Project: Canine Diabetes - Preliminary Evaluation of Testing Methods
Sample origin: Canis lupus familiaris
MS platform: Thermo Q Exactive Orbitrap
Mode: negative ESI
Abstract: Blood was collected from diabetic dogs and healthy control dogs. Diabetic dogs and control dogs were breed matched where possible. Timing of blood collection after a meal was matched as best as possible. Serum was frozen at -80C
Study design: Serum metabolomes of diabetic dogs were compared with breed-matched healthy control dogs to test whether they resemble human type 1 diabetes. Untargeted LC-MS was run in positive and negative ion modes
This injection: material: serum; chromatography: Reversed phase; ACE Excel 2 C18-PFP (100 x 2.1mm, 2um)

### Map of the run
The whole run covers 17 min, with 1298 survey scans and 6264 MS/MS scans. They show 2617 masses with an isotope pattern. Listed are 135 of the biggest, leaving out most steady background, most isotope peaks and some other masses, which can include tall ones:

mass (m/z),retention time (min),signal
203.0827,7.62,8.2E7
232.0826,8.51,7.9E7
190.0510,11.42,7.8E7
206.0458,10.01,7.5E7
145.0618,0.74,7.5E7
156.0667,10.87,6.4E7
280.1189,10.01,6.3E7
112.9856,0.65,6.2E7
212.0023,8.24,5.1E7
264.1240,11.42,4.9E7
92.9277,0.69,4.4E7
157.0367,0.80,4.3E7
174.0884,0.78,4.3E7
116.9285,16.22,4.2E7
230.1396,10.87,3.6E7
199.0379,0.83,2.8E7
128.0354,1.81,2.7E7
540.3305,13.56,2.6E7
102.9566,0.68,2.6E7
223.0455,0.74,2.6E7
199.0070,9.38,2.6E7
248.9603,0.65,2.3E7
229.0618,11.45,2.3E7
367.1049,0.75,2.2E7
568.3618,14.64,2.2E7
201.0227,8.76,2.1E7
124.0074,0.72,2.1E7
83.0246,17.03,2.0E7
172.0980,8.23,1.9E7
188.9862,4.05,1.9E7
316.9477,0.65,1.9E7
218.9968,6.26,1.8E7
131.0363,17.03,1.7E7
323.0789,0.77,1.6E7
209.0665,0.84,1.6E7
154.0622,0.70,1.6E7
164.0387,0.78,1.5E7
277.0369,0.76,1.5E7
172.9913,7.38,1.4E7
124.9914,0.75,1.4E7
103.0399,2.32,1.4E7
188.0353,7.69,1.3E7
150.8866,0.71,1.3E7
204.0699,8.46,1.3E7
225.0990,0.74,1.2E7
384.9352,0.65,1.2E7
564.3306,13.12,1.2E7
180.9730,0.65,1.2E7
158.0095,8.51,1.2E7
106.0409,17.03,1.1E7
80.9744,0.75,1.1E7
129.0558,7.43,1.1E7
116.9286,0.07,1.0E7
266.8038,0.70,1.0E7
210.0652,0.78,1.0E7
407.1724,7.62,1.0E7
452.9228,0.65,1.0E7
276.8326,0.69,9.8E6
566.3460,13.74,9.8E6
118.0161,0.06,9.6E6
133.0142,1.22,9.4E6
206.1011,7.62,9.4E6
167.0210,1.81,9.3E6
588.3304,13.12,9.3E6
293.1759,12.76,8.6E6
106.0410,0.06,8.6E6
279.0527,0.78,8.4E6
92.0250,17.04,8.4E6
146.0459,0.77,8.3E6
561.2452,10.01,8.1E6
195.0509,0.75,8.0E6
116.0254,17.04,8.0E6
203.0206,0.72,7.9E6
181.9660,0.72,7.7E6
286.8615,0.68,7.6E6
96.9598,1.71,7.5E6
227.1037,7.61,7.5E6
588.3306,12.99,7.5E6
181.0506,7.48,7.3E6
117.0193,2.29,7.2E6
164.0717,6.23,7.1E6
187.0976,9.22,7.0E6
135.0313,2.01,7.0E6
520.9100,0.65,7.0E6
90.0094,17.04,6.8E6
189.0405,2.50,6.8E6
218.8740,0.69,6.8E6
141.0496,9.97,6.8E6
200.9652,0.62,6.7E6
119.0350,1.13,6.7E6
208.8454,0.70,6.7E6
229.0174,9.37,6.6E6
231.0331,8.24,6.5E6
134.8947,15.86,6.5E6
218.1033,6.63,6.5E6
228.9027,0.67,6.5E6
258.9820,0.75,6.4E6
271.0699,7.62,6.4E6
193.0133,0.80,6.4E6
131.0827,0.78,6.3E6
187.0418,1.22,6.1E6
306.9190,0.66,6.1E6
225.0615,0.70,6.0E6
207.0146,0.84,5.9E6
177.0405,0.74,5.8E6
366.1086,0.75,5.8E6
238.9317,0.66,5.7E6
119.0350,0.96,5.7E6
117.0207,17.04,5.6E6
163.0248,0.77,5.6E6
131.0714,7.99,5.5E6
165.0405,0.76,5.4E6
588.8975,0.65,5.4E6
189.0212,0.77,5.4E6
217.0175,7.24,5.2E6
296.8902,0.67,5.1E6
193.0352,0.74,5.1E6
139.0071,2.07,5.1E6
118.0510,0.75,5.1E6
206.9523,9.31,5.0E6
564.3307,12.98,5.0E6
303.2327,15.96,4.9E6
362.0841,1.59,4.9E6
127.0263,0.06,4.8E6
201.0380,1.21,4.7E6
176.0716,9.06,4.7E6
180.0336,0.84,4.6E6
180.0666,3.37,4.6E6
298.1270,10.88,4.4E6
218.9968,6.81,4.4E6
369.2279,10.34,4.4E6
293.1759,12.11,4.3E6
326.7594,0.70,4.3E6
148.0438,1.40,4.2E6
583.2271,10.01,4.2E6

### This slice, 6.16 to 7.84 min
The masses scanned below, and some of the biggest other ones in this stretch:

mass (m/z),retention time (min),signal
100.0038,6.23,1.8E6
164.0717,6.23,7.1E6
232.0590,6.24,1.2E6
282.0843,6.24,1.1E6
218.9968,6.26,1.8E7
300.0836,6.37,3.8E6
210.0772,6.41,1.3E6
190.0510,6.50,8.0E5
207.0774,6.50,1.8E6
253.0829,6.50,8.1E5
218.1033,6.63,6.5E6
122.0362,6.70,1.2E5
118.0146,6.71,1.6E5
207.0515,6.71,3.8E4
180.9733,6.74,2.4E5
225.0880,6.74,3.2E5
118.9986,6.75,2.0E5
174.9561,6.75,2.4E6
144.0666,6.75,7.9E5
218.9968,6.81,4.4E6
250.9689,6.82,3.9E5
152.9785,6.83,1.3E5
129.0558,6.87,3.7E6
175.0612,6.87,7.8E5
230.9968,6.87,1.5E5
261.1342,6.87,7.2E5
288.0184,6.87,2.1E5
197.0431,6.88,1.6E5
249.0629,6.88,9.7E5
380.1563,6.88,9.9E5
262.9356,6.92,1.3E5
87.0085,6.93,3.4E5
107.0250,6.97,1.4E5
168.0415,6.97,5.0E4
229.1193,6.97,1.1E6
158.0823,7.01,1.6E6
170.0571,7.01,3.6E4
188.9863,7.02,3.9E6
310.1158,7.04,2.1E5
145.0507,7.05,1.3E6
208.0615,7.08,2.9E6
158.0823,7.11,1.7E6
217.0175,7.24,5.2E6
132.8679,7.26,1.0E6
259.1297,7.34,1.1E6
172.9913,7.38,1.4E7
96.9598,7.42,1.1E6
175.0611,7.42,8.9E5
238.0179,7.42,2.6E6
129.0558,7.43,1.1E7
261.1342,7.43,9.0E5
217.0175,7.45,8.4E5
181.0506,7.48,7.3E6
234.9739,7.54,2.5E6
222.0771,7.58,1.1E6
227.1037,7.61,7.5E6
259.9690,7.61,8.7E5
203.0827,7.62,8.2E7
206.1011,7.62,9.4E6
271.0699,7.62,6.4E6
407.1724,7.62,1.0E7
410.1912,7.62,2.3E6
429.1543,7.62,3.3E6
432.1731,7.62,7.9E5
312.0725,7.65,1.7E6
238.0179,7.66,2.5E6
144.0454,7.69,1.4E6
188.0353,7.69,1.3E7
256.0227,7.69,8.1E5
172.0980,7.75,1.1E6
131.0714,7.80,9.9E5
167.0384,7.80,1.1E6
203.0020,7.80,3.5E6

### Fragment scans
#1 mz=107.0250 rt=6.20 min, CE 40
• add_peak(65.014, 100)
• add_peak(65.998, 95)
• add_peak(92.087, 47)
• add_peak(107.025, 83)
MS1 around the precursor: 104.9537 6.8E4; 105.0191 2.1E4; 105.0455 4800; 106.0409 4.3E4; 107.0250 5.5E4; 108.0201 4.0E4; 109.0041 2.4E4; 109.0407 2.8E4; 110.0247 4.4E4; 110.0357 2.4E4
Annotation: Ion C5H3N2O-, likely [M-H]- of C5H4N2O; structure open. (p = 0.95).
Assigned peaks:
  65.014: C3HN2- (C2H2O lost)
  65.998: C3NO- (C2H3N lost)
  107.025: precursor

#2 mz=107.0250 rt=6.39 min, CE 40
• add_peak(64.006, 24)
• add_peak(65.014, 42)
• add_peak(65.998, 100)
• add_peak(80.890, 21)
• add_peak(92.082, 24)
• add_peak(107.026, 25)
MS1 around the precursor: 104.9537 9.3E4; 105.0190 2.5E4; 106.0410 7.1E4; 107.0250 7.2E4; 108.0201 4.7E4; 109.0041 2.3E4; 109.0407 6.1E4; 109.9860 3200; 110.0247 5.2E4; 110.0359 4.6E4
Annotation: Ion C5H3N2O-, likely [M-H]- of C5H4N2O; structure open. (p = 0.94).
Assigned peaks:
  64.006: C3N2-•
  65.014: C3HN2- (C2H2O lost)
  65.998: C3NO- (C2H3N lost)
  107.026: precursor

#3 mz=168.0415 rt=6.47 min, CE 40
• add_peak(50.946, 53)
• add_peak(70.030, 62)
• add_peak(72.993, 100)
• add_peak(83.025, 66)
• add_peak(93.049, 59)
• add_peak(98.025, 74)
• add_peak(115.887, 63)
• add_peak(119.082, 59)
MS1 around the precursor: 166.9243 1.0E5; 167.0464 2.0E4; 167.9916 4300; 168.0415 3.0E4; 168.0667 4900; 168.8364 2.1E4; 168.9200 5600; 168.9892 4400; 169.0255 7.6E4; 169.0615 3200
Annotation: Best ion formula, uncertain: C6H6N3O3-. (p = 0.61) The spectrum may be mixed.
Assigned peaks:
  70.030: C3H4NO- (C3H2N2O2 lost)
  72.993: C2HO3- (C4H5N3 lost)
  83.025: C3H3N2O- (C3H3NO2 lost)
  98.025: C4H4NO2- (C2H2N2O lost)

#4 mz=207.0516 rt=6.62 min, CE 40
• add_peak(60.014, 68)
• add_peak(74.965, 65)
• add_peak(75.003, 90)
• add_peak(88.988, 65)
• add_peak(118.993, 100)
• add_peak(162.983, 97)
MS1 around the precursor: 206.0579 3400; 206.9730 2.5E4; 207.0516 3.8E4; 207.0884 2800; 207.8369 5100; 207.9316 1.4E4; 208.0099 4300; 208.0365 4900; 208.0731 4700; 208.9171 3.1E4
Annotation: Composition C7H11O7-; not identified further. A better scan would help confirm this. Some main peaks are unassigned, so the spectrum may be mixed.

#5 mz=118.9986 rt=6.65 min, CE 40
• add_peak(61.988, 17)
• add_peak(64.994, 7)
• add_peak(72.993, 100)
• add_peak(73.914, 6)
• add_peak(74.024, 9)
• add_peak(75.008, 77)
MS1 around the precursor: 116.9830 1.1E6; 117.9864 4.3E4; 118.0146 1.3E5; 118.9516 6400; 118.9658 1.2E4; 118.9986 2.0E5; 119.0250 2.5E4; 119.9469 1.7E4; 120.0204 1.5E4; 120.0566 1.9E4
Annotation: Composition C3H3O5-; not identified further. (p = 1.00).
Assigned peaks:
  72.993: C2HO3- (CH2O2 lost)
  75.008: C2H3O3- (CO2 lost)

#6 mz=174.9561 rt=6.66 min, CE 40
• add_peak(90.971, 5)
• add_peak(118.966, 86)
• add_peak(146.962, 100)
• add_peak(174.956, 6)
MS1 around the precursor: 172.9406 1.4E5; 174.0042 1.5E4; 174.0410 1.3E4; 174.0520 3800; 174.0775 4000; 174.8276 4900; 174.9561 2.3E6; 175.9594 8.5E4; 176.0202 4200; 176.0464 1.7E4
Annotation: Reads as calcium adduct ion (CaC3H3O6-). (p = 0.89)

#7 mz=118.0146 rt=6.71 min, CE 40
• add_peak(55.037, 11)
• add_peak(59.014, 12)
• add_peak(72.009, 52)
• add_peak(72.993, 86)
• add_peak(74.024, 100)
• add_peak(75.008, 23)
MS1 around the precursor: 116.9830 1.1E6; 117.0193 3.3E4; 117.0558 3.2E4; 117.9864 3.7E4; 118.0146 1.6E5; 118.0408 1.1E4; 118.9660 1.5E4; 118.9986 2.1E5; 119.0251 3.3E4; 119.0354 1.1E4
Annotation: Composition C3H4NO4-; not identified further. (p = 1.00).
Assigned peaks:
  59.014: C2H3O2- (CHNO2 lost)
  72.009: C2H2NO2- (CH2O2 lost)
  72.993: C2HO3- (CH3NO lost)
  74.024: C2H4NO2- (CO2 lost)
  75.008: C2H3O3- (HNCO lost)

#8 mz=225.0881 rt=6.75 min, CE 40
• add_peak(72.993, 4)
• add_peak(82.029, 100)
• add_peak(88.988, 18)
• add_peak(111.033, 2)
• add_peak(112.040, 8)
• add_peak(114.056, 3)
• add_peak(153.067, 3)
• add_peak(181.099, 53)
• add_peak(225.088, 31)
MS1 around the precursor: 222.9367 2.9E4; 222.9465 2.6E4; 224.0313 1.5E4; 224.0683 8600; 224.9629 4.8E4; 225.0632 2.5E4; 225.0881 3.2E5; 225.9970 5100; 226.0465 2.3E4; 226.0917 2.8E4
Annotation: Ion C10H13N2O4-, likely [M-H]- of C10H14N2O4; structure open. (p = 0.94). Likely class: Carboxylic acids and derivatives.
Chance of each structure for C10H14N2O4 [M-H]-:
  PyroGlu-Pro, O=C1CCC(C(=O)N2CCCC2C(=O)O)N1, p=0.46
  O=C(O)C1CCC(=O)N1C(=O)C1CCCN1, p=0.09
  CC1NC(C(=O)N2CCCC2C(=O)O)=CO1, p=0.05
  Cc1ocnc1C(=O)NC(C(=O)O)C(C)C, p=0.04
  Cc1coc(C(=O)NC(C(=O)O)C(C)C)n1, p=0.04
  not listed, p=0.32
Assigned peaks:
  82.029: C4H4NO-
  88.988: C2HO4-
  112.040: C5H6NO2-
  181.099: C9H13N2O2- (CO2 lost)
  225.088: precursor

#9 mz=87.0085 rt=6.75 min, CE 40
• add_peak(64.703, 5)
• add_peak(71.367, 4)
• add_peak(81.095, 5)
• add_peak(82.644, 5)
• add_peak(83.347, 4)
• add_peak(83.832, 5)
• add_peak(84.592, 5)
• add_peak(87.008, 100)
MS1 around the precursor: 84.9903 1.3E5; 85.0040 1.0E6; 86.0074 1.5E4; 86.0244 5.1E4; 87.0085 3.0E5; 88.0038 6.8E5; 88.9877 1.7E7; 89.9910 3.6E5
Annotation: Best ion formula, uncertain: C3H3O3-. This ion alone may not settle the call.

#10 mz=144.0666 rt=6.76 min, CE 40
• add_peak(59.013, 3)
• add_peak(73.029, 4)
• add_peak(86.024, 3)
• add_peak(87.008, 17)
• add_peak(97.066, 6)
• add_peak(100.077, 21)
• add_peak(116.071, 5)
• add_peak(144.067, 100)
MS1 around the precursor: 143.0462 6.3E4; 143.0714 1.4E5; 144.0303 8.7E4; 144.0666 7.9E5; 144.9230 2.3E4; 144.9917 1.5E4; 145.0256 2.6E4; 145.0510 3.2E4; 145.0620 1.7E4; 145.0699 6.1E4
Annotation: Ion C6H10NO3-, likely [M-H]- of C6H11NO3; structure open. (p = 0.84).
Chance of each structure for C6H11NO3 [M-H]-:
  4-amino-2-oxohexanoic acid, CCC(N)CC(=O)C(=O)O, p=0.22
  not listed, p=0.78
Assigned peaks:
  59.013: C2H3O2- (C4H7NO lost)
  73.029: C3H5O2- (C3H5NO lost)
  86.024: C3H4NO2- (C3H6O lost)
  87.008: C3H3O3- (C3H7N lost)
  100.077: C5H10NO- (CO2 lost)
  116.071: C5H10NO2- (CO lost)
  144.067: precursor

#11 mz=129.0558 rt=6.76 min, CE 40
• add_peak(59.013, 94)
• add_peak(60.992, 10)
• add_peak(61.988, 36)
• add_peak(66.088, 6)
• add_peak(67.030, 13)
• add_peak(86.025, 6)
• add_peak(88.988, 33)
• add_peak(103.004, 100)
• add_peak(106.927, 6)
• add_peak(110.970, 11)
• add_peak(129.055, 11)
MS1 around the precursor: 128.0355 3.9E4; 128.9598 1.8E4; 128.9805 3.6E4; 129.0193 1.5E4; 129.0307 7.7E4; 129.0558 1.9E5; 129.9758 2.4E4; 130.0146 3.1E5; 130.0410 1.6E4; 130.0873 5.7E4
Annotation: Composition C6H9O3-; not identified further. A better scan would help confirm this. Some main peaks are unassigned, so the spectrum may be mixed.

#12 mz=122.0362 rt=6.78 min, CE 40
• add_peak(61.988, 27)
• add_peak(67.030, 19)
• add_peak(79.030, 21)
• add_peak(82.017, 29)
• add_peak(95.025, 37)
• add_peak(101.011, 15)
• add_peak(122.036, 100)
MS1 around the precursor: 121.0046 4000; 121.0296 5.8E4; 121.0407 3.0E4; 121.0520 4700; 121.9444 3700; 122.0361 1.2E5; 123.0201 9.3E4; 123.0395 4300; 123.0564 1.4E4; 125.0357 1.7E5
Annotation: Best ion formula, uncertain: C5H4N3O-. A better scan would help confirm this. (p = 0.76).
Assigned peaks:
  67.030: C3H3N2- (C2HNO lost)
  79.030: C4H3N2- (HNCO lost)
  82.017: C3H2N2O-•
  95.025: C4H3N2O- (HCN lost)
  122.036: precursor

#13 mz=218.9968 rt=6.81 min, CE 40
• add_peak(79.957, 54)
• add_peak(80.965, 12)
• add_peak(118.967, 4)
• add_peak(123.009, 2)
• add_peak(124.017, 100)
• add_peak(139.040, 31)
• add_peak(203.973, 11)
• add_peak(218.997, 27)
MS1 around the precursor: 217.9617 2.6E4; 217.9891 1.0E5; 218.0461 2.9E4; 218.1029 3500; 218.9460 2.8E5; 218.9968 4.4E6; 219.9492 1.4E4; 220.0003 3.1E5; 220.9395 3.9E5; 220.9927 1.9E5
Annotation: Ion C7H7O6S-, likely [M-H]- of C7H8O6S; structure open. (p = 1.00). Likely class: Organic sulfuric acids and derivatives.
Chance of each structure for C7H8O6S [M-H]-:
  (4-hydroxy-2-methoxyphenyl) hydrogen sulfate, COc1cc(O)ccc1OS(=O)(=O)O, p=0.17
  COc1cc(OS(=O)(=O)O)ccc1O (in silico), p=0.07
  2-methylpyrogallol sulfate, COc1c(O)cccc1OS(=O)(=O)O, p=0.06
  not listed, p=0.70
Assigned peaks:
  80.965: HO3S-
  124.017: C6H4O3-•
  139.040: C7H7O3- (SO3 lost)
  203.973: C6H4O6S-•
  218.997: precursor

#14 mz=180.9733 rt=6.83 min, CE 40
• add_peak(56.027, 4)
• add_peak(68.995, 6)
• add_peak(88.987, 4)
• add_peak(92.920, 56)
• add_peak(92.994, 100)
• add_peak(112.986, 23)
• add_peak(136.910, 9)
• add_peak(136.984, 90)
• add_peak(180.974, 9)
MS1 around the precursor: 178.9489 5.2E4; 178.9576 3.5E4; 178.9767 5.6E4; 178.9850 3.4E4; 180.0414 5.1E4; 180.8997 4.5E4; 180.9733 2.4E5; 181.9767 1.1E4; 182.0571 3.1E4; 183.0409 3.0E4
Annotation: Likely inorganic or metal-containing ion. (p = 0.80)

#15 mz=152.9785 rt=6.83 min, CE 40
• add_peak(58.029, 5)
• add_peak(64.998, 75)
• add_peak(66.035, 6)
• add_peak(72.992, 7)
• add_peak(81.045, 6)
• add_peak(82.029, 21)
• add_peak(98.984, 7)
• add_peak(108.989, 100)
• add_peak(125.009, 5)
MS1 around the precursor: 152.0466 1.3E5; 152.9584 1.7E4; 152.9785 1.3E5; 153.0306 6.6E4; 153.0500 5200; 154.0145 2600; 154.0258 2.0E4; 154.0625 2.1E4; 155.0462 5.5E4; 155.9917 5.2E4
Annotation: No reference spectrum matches. No confident formula. Mass differences fit CO2 to 108.989.

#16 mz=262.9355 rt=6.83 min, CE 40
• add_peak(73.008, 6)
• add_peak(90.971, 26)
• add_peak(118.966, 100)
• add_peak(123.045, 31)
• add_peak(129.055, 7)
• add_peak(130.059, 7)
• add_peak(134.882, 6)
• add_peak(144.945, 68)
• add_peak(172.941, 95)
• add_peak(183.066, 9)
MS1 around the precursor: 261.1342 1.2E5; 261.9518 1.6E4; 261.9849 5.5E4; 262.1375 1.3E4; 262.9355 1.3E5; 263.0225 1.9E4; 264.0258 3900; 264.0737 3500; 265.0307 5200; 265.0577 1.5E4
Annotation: Likely inorganic or metal-containing ion. (p = 0.80)

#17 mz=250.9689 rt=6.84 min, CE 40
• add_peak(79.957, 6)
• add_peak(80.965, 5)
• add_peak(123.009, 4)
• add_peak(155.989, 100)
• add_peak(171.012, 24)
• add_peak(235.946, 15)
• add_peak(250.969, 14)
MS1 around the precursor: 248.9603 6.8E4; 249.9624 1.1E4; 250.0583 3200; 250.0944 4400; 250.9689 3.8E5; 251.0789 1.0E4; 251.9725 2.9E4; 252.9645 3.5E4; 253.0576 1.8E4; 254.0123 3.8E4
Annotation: Ion C7H7O6S2-, likely [M-H]- of C7H8O6S2; structure open. (p = 0.99). Likely class: Organic sulfuric acids and derivatives.
Assigned peaks:
  80.965: HO3S-
  155.989: C6H4O3S-•
  171.012: C7H7O3S- (SO3 lost)
  235.946: C6H4O6S2-•
  250.969: precursor

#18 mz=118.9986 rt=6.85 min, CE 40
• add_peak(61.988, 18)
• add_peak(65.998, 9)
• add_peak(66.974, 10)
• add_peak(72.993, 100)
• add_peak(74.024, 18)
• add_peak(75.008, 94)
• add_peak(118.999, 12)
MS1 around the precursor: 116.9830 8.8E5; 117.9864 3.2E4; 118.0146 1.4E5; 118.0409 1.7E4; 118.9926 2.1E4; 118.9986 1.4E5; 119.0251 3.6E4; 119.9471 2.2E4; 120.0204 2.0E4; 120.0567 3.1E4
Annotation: Composition C3H3O5-; not identified further. (p = 1.00).
Assigned peaks:
  72.993: C2HO3- (CH2O2 lost)
  75.008: C2H3O3- (CO2 lost)
  118.999: precursor

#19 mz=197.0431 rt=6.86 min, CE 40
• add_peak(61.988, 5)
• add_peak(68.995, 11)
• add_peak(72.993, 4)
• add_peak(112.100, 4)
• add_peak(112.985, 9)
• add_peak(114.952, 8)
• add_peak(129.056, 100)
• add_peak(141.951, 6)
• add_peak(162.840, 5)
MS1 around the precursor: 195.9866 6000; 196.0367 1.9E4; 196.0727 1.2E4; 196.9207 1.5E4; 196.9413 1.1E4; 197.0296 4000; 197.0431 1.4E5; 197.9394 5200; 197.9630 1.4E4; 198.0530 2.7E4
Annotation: Comes out with scan 11, and the two masses fit one molecule, C6H10O3, as [M-H]- there and [M-H+HCOONa]- here. That would make the ion C7H10NaO5-.
Assigned peaks:
  68.995: CH2NaO2-
  72.993: C2HO3-
  112.985: C2H2NaO4- (C5H8O lost)
  129.056: C6H9O3- (CHNaO2 lost)

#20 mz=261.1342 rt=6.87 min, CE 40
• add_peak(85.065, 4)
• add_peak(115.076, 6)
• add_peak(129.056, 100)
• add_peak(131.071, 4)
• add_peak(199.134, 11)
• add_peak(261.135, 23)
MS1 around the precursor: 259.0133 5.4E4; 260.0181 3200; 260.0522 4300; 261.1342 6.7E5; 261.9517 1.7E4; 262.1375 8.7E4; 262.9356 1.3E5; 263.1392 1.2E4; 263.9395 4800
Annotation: Ion C12H21O6-, likely [M-H]- of C12H22O6; structure open. (p = 0.99).
Chance of each structure for C12H22O6 [M-H]-:
  2,3-dihydroxy-2,3-bis(2-methylpropyl)butanedioic acid, CC(C)CC(O)(C(=O)O)C(O)(CC(C)C)C(=O)O, p=0.11
  2,3-dibutyl-2,3-dihydroxybutanedioic acid, CCCCC(O)(C(=O)O)C(O)(CCCC)C(=O)O, p=0.11
  2,3-di(butan-2-yl)-2,3-dihydroxybutanedioic acid, CCC(C)C(O)(C(=O)O)C(O)(C(=O)O)C(C)CC, p=0.04
  not listed, p=0.74
Assigned peaks:
  85.065: C5H9O-
  115.076: C6H11O2-
  129.056: C6H9O3-
  131.071: C6H11O3-
  199.134: C11H19O3- (CH2O3 lost)
  261.135: precursor

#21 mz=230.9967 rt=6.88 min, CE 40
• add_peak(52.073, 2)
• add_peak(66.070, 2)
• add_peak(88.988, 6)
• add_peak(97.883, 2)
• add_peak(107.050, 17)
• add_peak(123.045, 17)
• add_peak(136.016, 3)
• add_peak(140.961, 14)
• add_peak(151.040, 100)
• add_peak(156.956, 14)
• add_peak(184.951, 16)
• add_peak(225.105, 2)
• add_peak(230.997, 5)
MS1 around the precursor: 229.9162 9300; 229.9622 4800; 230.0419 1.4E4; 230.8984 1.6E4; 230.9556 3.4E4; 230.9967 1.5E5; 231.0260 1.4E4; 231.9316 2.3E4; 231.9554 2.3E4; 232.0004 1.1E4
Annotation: Composition C8H7O6S-; not identified further. (p = 1.00).
Assigned peaks:
  88.988: C2HO4-
  107.050: C7H7O-
  123.045: C7H7O2-
  151.040: C8H7O3- (SO3 lost)
  230.997: precursor

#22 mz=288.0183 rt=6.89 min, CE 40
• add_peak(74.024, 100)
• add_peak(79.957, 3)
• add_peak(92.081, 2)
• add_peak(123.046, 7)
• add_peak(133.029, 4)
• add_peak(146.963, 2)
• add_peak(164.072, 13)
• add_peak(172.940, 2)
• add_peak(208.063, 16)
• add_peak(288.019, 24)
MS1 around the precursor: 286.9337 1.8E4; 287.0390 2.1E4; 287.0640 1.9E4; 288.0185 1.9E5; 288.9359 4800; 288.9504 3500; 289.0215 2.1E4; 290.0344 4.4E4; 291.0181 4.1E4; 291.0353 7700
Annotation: Ion C10H10NO7S-, likely [M-H]- of C10H11NO7S; structure open. (p = 0.99). Likely class: Carboxylic acids and derivatives.
Chance of each structure for C10H11NO7S [M-H]-:
  O=C(O)CNC(=O)Cc1ccc(OS(=O)(=O)O)cc1 (in silico), p=0.17
  not listed, p=0.83
Assigned peaks:
  74.024: C2H4NO2-
  123.046: C7H7O2-
  133.029: C8H5O2-
  164.072: C9H10NO2-
  288.019: precursor

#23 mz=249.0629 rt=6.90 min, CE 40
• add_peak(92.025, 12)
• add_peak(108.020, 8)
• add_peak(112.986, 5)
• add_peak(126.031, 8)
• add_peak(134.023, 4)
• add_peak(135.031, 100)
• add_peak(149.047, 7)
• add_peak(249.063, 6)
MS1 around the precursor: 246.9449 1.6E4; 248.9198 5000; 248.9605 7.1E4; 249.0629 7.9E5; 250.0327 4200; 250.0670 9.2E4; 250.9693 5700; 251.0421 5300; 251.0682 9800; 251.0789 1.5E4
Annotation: Ion C10H9N4O4-, likely [M-H]- of C10H10N4O4; structure open. (p = 0.97).
Assigned peaks:
  92.025: C4H2N3-
  108.020: C4H2N3O-
  126.031: C4H4N3O2-
  135.031: C5H3N4O-
  149.047: C6H5N4O-
  249.063: precursor

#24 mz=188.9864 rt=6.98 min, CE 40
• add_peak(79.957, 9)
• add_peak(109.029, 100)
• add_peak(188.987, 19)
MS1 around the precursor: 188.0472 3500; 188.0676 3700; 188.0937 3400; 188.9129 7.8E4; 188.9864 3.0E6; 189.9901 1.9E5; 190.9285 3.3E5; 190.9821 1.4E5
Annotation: Ion C6H5O5S-, likely [M-H]- of C6H6O5S; structure open. (p = 1.00).
Chance of each structure for C6H6O5S [M-H]-:
  Pyrocatechol sulfate, O=S(=O)(O)Oc1ccccc1O, p=0.14
  resorcinol sulfate, O=S(=O)(O)Oc1cccc(O)c1, p=0.08
  Quinol sulfate, O=S(=O)(O)Oc1ccc(O)cc1, p=0.04
  not listed, p=0.74
Assigned peaks:
  109.029: C6H5O2- (SO3 lost)
  188.987: precursor

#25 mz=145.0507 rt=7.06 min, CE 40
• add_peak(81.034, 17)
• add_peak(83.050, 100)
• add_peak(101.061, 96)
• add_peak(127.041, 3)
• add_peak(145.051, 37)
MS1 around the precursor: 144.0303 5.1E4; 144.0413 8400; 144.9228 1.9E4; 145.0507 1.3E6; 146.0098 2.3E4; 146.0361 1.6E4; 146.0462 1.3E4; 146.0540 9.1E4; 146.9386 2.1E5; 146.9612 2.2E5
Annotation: Composition C6H9O4-; not identified further. (p = 1.00).
Assigned peaks:
  81.034: C5H5O- (CH2O2 + H2O lost)
  83.050: C5H7O- (CH2O3 lost)
  101.061: C5H9O2- (CO2 lost)
  145.051: precursor

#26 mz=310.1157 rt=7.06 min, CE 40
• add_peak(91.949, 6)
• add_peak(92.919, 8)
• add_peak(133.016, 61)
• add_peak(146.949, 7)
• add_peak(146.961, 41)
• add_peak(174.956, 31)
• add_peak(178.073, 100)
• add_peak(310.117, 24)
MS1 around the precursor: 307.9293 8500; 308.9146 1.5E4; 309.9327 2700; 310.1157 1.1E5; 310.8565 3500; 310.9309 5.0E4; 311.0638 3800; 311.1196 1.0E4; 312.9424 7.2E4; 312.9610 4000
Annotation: Ion C12H16N5O5-, likely [M-H]- of C12H17N5O5; structure open. (p = 0.98). Likely class: Purine nucleosides.
Chance of each structure for C12H17N5O5 [M-H]-:
  CCNc1nc2c(ncn2C2OC(CO)C(O)C2O)c(=O)[nH]1, p=0.10
  N2,N2-Dimethylguanosine, CN(C)c1nc2c(ncn2C2OC(CO)C(O)C2O)c(=O)[nH]1, p=0.05
  not listed, p=0.85
Assigned peaks:
  178.073: C7H8N5O-
  310.117: precursor

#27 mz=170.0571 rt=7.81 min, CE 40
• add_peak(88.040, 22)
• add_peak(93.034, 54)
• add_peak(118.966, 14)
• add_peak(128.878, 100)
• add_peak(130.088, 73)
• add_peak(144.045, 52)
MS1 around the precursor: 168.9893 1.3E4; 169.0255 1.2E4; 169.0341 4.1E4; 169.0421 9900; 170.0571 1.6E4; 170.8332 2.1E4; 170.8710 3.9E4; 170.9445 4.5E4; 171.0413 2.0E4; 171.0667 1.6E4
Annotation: Best ion formula, uncertain: C6H8N3O3-. This ion alone may not settle the call. Some main peaks are unassigned, so the spectrum may be mixed. The spectrum may be mixed.

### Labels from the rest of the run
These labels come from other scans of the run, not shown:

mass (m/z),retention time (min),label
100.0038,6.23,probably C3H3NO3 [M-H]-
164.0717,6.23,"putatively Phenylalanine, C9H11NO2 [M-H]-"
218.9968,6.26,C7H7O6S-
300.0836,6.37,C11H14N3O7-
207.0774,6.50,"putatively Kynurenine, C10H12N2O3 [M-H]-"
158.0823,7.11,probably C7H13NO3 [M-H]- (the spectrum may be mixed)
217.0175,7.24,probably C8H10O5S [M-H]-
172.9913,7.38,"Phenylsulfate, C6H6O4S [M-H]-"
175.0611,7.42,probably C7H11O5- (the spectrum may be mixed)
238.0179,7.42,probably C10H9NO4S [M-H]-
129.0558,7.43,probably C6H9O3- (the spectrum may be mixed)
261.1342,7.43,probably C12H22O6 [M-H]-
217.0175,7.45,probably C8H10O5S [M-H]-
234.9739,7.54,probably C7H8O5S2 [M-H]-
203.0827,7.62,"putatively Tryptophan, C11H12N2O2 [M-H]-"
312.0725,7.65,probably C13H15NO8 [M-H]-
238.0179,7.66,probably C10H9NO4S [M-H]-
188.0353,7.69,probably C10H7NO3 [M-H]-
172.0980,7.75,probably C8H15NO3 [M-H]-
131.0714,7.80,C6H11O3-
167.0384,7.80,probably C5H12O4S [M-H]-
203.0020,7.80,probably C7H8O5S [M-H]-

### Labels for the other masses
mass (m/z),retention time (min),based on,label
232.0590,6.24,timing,probably [M-H+HCOONa]- of the molecule that gives 164.0717 (putatively Phenylalanine)
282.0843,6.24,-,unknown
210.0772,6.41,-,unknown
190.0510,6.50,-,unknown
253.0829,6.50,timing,probably [M+HCOO]- of the molecule that gives 207.0774 (putatively Kynurenine)
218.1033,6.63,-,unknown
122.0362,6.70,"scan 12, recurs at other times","tentatively C5H4N3O- (perhaps background, or a peak's tail)"
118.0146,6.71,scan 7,C3H4NO4-
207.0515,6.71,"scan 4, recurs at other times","probably C7H11O7- (the spectrum may be mixed) (perhaps background, or a peak's tail)"
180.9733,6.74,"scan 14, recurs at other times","probably an inorganic or metal-containing ion (perhaps background, or a peak's tail)"
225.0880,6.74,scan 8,probably C10H14N2O4 [M-H]-
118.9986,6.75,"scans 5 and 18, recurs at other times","C3H3O5- (perhaps background, or a peak's tail)"
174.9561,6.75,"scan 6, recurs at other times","probably a calcium adduct ion (perhaps background, or a peak's tail)"
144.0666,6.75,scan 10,probably C6H11NO3 [M-H]-
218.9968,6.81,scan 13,probably C7H8O6S [M-H]-
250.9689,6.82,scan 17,probably C7H8O6S2 [M-H]-
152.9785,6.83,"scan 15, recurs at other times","unknown (perhaps background, or a peak's tail)"
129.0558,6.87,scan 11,"probably C6H9O3- (the spectrum may be mixed), which with 175.0612 and 197.0431 fits [M-H]- of C6H10O3"
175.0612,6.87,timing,probably [M+HCOO]- of the molecule that gives 129.0558 (C6H10O3)
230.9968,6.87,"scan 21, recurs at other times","C8H7O6S- (perhaps background, or a peak's tail)"
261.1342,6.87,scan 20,probably C12H22O6 [M-H]-
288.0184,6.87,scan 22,probably C10H11NO7S [M-H]-
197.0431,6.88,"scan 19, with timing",probably [M-H+HCOONa]- of the molecule that gives 129.0558 (C6H10O3)
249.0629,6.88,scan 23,probably C10H10N4O4 [M-H]-
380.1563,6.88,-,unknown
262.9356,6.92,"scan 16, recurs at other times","probably an inorganic or metal-containing ion (perhaps background, or a peak's tail)"
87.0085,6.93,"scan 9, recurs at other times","tentatively C3H3O3- (perhaps background, or a peak's tail)"
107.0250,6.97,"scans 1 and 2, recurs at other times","probably C5H4N2O [M-H]- (perhaps background, or a peak's tail)"
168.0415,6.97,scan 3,tentatively C6H6N3O3- (the spectrum may be mixed)
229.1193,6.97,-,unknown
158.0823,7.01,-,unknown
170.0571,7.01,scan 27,tentatively C6H8N3O3- (the spectrum may be mixed)
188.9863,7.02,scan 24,probably C6H6O5S [M-H]-
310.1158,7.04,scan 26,probably C12H17N5O5 [M-H]-
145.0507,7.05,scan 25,C6H9O4-
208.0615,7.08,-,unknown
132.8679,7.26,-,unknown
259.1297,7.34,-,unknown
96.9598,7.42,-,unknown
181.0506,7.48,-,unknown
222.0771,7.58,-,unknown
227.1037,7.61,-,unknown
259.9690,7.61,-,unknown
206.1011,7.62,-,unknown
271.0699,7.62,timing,probably [M-H+HCOONa]- of the molecule that gives 203.0827 (putatively Tryptophan)
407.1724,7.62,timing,probably [2M-H]- of the molecule that gives 203.0827 (putatively Tryptophan)
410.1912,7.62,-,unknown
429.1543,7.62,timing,probably [2M+Na-2H]- of the molecule that gives 203.0827 (putatively Tryptophan)
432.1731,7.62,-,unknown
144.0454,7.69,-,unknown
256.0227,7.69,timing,probably [M-H+HCOONa]- of the molecule that gives 188.0353 (C10H7NO3)

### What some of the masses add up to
- At 6.23 min, 2 masses probably come from one molecule, putatively Phenylalanine (C9H11NO2): 164.0717 [M-H]- and 232.0590 [M-H+HCOONa]-.
- At 6.50 min, 2 masses probably come from one molecule, putatively Kynurenine (C10H12N2O3): 207.0774 [M-H]- and 253.0829 [M+HCOO]-.
- At 6.87 min, 3 masses probably come from one molecule, C6H10O3: 129.0558 [M-H]-, 175.0612 [M+HCOO]- and 197.0431 [M-H+HCOONa]-.
- At 7.62 min, 4 masses probably come from one molecule, putatively Tryptophan (C11H12N2O2): 203.0827 [M-H]-, 271.0699 [M-H+HCOONa]-, 407.1724 [2M-H]- and 429.1543 [2M+Na-2H]-.
- At 7.69 min, 2 masses probably come from one molecule, C10H7NO3: 188.0353 [M-H]- and 256.0227 [M-H+HCOONa]-.